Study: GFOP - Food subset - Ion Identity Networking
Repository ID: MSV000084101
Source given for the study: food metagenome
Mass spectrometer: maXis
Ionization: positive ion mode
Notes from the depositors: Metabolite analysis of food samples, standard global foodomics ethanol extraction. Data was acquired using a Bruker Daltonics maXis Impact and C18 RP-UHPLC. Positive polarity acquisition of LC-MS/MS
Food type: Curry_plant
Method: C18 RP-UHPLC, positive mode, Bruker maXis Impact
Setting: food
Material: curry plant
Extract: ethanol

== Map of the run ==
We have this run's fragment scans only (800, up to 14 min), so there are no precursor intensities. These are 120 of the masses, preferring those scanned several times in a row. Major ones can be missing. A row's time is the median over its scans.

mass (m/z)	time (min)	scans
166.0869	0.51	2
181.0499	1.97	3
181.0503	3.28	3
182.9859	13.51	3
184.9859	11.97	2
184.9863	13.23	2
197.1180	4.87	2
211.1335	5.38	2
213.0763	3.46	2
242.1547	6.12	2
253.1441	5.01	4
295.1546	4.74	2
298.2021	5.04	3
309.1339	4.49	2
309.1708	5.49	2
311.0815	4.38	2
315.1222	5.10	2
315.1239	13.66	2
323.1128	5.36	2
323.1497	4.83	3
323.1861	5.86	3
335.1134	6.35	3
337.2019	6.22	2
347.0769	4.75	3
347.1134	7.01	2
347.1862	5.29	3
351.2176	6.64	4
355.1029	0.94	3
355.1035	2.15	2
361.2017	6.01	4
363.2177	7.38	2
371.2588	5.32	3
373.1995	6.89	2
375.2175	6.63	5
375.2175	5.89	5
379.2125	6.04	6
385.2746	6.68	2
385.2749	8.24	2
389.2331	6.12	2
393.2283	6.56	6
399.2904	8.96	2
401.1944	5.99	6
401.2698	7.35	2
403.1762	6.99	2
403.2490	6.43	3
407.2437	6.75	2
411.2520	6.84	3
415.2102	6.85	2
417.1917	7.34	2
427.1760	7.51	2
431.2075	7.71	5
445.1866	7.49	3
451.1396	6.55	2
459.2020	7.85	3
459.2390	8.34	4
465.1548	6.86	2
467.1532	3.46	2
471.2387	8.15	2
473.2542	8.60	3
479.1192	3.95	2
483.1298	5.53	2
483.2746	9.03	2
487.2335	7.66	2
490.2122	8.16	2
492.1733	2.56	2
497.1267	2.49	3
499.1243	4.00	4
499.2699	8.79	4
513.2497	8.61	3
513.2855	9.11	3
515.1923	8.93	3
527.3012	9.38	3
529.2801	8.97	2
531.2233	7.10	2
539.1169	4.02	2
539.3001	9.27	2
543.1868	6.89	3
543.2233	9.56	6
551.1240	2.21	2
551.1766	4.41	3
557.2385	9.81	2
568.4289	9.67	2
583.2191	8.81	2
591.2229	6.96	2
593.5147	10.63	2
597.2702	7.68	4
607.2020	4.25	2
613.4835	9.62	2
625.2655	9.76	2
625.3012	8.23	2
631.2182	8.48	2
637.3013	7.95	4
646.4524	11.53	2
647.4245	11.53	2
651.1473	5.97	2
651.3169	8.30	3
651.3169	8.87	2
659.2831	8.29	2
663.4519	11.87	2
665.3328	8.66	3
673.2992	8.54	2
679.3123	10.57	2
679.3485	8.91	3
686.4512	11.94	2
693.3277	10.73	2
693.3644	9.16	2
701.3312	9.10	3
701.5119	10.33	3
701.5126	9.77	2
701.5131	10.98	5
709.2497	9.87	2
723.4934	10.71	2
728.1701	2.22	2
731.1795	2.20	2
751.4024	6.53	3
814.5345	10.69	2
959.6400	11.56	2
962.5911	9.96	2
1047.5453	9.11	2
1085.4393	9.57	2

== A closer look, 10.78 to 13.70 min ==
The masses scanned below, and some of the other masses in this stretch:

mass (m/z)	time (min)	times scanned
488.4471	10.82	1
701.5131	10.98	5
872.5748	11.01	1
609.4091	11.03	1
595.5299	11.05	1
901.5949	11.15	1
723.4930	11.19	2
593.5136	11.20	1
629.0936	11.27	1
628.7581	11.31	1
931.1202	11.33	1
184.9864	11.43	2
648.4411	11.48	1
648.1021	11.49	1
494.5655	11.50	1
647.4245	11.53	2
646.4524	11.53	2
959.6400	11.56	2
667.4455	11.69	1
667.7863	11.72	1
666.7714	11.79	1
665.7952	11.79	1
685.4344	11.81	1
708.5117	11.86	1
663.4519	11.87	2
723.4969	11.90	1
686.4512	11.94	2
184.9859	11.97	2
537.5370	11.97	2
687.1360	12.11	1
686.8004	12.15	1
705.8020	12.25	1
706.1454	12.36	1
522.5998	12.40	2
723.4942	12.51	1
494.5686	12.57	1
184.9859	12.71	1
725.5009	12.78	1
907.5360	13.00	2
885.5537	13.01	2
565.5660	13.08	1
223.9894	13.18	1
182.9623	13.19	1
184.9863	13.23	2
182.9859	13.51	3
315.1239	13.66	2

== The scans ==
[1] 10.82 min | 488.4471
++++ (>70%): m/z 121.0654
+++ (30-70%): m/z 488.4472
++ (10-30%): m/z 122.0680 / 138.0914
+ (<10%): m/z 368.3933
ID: Tentatively N-Tetracosanoyltyramine, CCCCCCCCCCCCCCCCCCCCCCCC(=O)NCCc1ccc(O)cc1 or a related isomer (C32H57NO2, [M+H]+).
Assigned peaks: 121.0654 C8H9O+ | 138.0914 C8H12NO+ | 488.4472 C32H58NO2+ precursor

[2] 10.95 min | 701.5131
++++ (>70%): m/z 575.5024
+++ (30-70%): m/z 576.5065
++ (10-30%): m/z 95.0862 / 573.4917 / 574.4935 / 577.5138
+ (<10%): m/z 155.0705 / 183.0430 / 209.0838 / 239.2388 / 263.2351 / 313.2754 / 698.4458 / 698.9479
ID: Tentatively 1-palmitoyl-2-linoleoyl-glycero-3-phosphoethanol, CCCCCC=CCC=CCCCCCCCC(=O)OC(COC(=O)CCCCCCCCCCCCCCC)COP(=O)(O)OCC or a related isomer (C39H73O8P, [M+H]+).
Assigned peaks: 95.0862 C7H11+ | 183.0430 C5H12O5P+ | 239.2388 C16H31O+ | 313.2754 C19H37O3+ | 573.4917 C37H65O4+ | 575.5024 C37H67O4+

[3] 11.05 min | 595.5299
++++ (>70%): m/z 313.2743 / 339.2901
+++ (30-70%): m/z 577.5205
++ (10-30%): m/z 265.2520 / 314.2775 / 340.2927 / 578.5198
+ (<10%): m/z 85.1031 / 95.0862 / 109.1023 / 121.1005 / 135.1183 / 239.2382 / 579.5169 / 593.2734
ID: Best ion formula, uncertain: C37H71O5+.
Assigned peaks: 95.0862 C7H11+ | 109.1023 C8H13+ | 121.1005 C9H13+ | 239.2382 C16H31O+ | 265.2520 C18H33O+ | 313.2743 C19H37O3+ | 339.2901 C21H39O3+ | 577.5205 C37H69O4+ loss of H2O

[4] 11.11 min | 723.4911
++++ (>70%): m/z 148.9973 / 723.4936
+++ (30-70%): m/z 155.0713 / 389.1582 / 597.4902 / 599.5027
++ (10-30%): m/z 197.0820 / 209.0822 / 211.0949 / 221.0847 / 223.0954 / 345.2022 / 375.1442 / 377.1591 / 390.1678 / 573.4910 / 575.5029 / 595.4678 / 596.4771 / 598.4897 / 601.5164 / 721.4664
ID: Tentatively CCCCCC=CCC=CCCCCCCCC(=O)OCC(COP(=O)(O)OCC)OC(=O)CCCCCCCCCCCCCCC or a related isomer (C39H73O8P, [M+Na]+). This ion alone may not settle the call.
Assigned peaks: 148.9973 C2H7NaO4P+ | 197.0820 C10H13O4+ | 209.0822 C11H13O4+ | 211.0949 C9H16NaO4+ | 223.0954 C10H16NaO4+ | 573.4910 C37H65O4+ | 599.5027 C37H68NaO4+ | 601.5164 C37H70NaO4+ | 723.4936 C39H73NaO8P+ precursor

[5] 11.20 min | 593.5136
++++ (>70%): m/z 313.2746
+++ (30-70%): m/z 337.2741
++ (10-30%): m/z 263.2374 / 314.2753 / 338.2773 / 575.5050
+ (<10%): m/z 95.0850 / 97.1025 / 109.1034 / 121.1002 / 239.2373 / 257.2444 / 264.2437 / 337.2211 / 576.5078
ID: Best ion formula, uncertain: C37H69O5+.
Assigned peaks: 95.0850 C7H11+ | 239.2373 C16H31O+ | 263.2374 C18H31O+ | 313.2746 C19H37O3+ | 337.2741 C21H37O3+ | 575.5050 C37H67O4+ loss of H2O

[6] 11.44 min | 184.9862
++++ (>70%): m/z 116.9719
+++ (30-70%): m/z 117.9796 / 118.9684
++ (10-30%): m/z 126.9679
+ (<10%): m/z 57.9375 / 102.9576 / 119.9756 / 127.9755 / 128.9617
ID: Likely inorganic or metal-containing ion.

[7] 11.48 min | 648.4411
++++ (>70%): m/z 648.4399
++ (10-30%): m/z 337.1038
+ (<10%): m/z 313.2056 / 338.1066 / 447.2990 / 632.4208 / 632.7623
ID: Ranked ion formulas (unconfirmed): C37H63NO6P+ 0.12.

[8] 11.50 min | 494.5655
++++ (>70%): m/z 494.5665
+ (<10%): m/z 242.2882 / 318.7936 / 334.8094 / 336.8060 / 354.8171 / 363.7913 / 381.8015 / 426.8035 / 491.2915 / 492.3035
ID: Likely inorganic or metal-containing ion.

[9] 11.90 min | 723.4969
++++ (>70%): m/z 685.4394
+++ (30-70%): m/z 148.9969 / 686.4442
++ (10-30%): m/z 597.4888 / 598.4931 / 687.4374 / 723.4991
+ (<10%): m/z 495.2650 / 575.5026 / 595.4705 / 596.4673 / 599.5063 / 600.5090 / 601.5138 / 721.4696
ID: Best ion formula, uncertain: C39H73NaO8P+. Much of the strong signal is not assigned to this ion.

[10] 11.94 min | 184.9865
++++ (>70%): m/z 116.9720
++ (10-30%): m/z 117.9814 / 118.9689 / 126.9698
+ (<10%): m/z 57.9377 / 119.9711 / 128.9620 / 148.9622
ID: Likely inorganic or metal-containing ion.

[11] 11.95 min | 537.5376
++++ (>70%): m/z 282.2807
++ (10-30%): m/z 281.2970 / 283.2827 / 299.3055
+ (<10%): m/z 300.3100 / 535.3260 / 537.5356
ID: Tentatively N-[2-(hexadecanoylamino)ethyl]hexadecanamide, CCCCCCCCCCCCCCCC(=O)NCCNC(=O)CCCCCCCCCCCCCCC or a related isomer (C34H68N2O2, [M+H]+). Likely class: Fatty Acyls.
Assigned peaks: 281.2970 C18H37N2+ | 282.2807 C18H36NO+ | 299.3055 C18H39N2O+ | 537.5356 C34H69N2O2+ precursor

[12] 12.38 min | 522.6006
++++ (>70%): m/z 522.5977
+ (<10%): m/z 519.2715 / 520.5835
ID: Composition C36H76N+; not identified further. A better scan would help confirm this.

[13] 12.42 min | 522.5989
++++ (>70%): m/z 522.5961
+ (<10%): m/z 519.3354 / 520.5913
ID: Composition C36H76N+; not identified further. A better scan would help confirm this.

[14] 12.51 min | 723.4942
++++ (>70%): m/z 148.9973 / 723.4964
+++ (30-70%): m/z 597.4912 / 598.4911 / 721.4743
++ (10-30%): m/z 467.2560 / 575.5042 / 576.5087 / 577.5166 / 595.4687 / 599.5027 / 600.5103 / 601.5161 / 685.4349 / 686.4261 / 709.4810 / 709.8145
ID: Tentatively CCCCCC=CCC=CCCCCCCCC(=O)OCC(COP(=O)(O)OCC)OC(=O)CCCCCCCCCCCCCCC or a related isomer (C39H73O8P, [M+Na]+).
Assigned peaks: 148.9973 C2H7NaO4P+ | 467.2560 C23H41NaO6P+ | 577.5166 C35H70NaO4+ | 598.4911 C37H67NaO4+• | 599.5027 C37H68NaO4+ | 601.5161 C37H70NaO4+ | 709.4810 C38H71NaO8P+ loss of CH2 | 723.4964 C39H73NaO8P+ precursor

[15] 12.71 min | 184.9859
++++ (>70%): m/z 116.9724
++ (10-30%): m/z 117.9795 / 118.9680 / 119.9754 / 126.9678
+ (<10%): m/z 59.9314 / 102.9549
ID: Likely inorganic or metal-containing ion.

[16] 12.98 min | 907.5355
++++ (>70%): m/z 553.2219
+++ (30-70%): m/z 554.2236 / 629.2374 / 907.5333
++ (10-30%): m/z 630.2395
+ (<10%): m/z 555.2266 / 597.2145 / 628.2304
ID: Best ion formula, uncertain: C55H72N4NaO6+.
Assigned peaks: 597.2145 C34H30N4NaO5+ | 907.5333 C55H72N4NaO6+ precursor
Candidates for C55H72N4O6 [M+Na]+, with the chance of each: Pheophytin-b, C=Cc1c(C)c2cc3nc(c4c5[nH]c(cc6nc(cc1[nH]2)C(C=O)=C6CC)c(C)c5C(=O)C4C(=O)OC)C(CCC(=O)OCC=C(C)CCCC(C)CCCC(C)CCCC(C)C)C3C, p=13% | none of these, p=87%

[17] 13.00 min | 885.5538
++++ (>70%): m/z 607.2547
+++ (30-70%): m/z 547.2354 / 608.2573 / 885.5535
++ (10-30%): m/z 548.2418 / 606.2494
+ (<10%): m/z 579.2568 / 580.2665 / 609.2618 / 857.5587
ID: Ion C55H73N4O6+, likely [M+H]+ of C55H72N4O6; structure open.
Assigned peaks: 547.2354 C33H31N4O4+ | 548.2418 C35H34NO5+ | 606.2494 C35H34N4O6+• | 607.2547 C35H35N4O6+ | 857.5587 C54H73N4O5+ loss of CO | 885.5535 C55H73N4O6+ precursor

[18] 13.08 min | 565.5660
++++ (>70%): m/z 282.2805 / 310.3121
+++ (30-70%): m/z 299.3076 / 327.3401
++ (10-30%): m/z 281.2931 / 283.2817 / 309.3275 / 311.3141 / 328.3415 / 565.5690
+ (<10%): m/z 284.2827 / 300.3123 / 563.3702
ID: Likely N-[2-(hexadecanoylamino)ethyl]octadecanamide, CCCCCCCCCCCCCCCCCC(=O)NCCNC(=O)CCCCCCCCCCCCCCC or a close isomer (C36H72N2O2, [M+H]+). Likely class: Fatty Acyls.
Assigned peaks: 282.2805 C18H36NO+ | 299.3076 C18H39N2O+ | 309.3275 C20H41N2+ | 310.3121 C20H40NO+ | 565.5690 C36H73N2O2+ precursor

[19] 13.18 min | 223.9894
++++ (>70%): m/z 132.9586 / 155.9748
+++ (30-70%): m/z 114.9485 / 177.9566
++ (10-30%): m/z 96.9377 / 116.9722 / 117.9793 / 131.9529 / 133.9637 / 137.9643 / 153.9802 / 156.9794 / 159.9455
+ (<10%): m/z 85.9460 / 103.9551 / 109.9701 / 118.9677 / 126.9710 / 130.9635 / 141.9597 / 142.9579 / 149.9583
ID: Likely inorganic or metal-containing ion.

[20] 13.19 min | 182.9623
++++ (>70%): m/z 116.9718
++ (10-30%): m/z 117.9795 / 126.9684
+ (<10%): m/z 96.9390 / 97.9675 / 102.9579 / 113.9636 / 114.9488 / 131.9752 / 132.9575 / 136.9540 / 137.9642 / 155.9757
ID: Likely inorganic or metal-containing ion.

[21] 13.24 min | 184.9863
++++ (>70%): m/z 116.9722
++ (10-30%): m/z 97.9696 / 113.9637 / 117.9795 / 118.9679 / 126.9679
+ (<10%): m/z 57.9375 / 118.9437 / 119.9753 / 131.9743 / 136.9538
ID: Likely inorganic or metal-containing ion.

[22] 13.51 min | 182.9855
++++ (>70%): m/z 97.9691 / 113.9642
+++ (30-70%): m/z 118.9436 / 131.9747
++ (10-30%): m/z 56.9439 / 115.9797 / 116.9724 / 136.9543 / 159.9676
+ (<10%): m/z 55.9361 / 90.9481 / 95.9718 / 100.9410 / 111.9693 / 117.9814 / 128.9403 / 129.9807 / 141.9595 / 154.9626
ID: Likely inorganic or metal-containing ion.

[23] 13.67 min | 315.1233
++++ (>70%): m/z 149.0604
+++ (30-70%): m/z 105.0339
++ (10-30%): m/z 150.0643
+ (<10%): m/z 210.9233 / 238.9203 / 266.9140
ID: Likely Diethylene glycol dibenzoate, O=C(OCCOCCOC(=O)c1ccccc1)c1ccccc1 or a close isomer (C18H18O5, [M+H]+).
Assigned peaks: 105.0339 C7H5O+ | 149.0604 C9H9O2+
Candidates for C18H18O5 [M+H]+, with the chance of each: Diethylene glycol dibenzoate, O=C(OCCOCCOC(=O)c1ccccc1)c1ccccc1, p=42% | none of these, p=58%

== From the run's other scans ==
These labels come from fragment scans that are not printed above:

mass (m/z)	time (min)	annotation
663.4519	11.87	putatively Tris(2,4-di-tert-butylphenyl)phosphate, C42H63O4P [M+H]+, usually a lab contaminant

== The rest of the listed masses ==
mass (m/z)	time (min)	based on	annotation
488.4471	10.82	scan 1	tentatively N-Tetracosanoyltyramine or an isomer, C32H57NO2 [M+H]+
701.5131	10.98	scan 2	tentatively 1-palmitoyl-2-linoleoyl-glycero-3-phosphoethanol or an isomer, C39H73O8P [M+H]+
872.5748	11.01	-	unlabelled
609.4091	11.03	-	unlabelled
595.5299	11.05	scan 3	tentatively C37H71O5+
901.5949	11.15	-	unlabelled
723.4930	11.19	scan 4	tentatively CCCCCC=CCC=CCCCCCCCC(=O)OCC(COP(=O)(O)OCC)OC(=O)CCCCCCCCCCCCCCC or an isomer, C39H73O8P [M+Na]+
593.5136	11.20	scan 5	tentatively C37H69O5+
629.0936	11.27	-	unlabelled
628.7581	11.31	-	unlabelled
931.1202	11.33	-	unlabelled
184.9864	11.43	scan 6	probably an inorganic or metal-containing ion
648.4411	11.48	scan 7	unlabelled
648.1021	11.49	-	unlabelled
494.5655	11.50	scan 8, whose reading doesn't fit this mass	unlabelled
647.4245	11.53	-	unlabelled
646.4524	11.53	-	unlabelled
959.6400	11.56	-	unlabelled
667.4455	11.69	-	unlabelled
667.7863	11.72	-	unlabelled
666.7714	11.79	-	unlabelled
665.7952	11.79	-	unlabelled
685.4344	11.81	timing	probably [M+Na]+ of the molecule that gives 663.4519 (putatively Tris(2,4-di-tert-butylphenyl)phosphate), usually a lab contaminant
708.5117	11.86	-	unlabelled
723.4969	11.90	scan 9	tentatively C39H73NaO8P+ (the spectrum may be mixed)
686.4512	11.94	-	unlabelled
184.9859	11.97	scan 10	probably an inorganic or metal-containing ion
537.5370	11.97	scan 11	tentatively N-[2-(hexadecanoylamino)ethyl]hexadecanamide or an isomer, C34H68N2O2 [M+H]+, usually a lab contaminant
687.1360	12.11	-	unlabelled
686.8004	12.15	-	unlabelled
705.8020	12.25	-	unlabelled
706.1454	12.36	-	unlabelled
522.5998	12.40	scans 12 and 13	probably C36H76N+
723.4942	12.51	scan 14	tentatively CCCCCC=CCC=CCCCCCCCC(=O)OCC(COP(=O)(O)OCC)OC(=O)CCCCCCCCCCCCCCC or an isomer, C39H73O8P [M+Na]+
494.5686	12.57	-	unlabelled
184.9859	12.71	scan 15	probably an inorganic or metal-containing ion
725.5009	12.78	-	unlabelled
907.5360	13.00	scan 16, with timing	probably [M+Na]+ of the molecule that gives 885.5537 (C55H72N4O6)
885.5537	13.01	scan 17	probably C55H72N4O6 [M+H]+
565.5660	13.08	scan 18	likely N-[2-(hexadecanoylamino)ethyl]octadecanamide or an isomer, C36H72N2O2 [M+H]+, usually a lab contaminant
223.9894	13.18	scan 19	probably an inorganic or metal-containing ion
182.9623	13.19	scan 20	probably an inorganic or metal-containing ion
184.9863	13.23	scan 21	probably an inorganic or metal-containing ion
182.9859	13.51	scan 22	probably an inorganic or metal-containing ion
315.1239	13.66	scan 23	likely Diethylene glycol dibenzoate or an isomer, C18H18O5 [M+H]+, usually a lab contaminant

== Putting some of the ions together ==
- At 11.87 min, 2 masses probably come from one molecule, putatively Tris(2,4-di-tert-butylphenyl)phosphate (C42H63O4P), usually a lab contaminant: 663.4519 [M+H]+ and 685.4344 [M+Na]+.
- At 13.01 min, 2 masses probably come from one molecule, C55H72N4O6: 885.5537 [M+H]+ and 907.5360 [M+Na]+.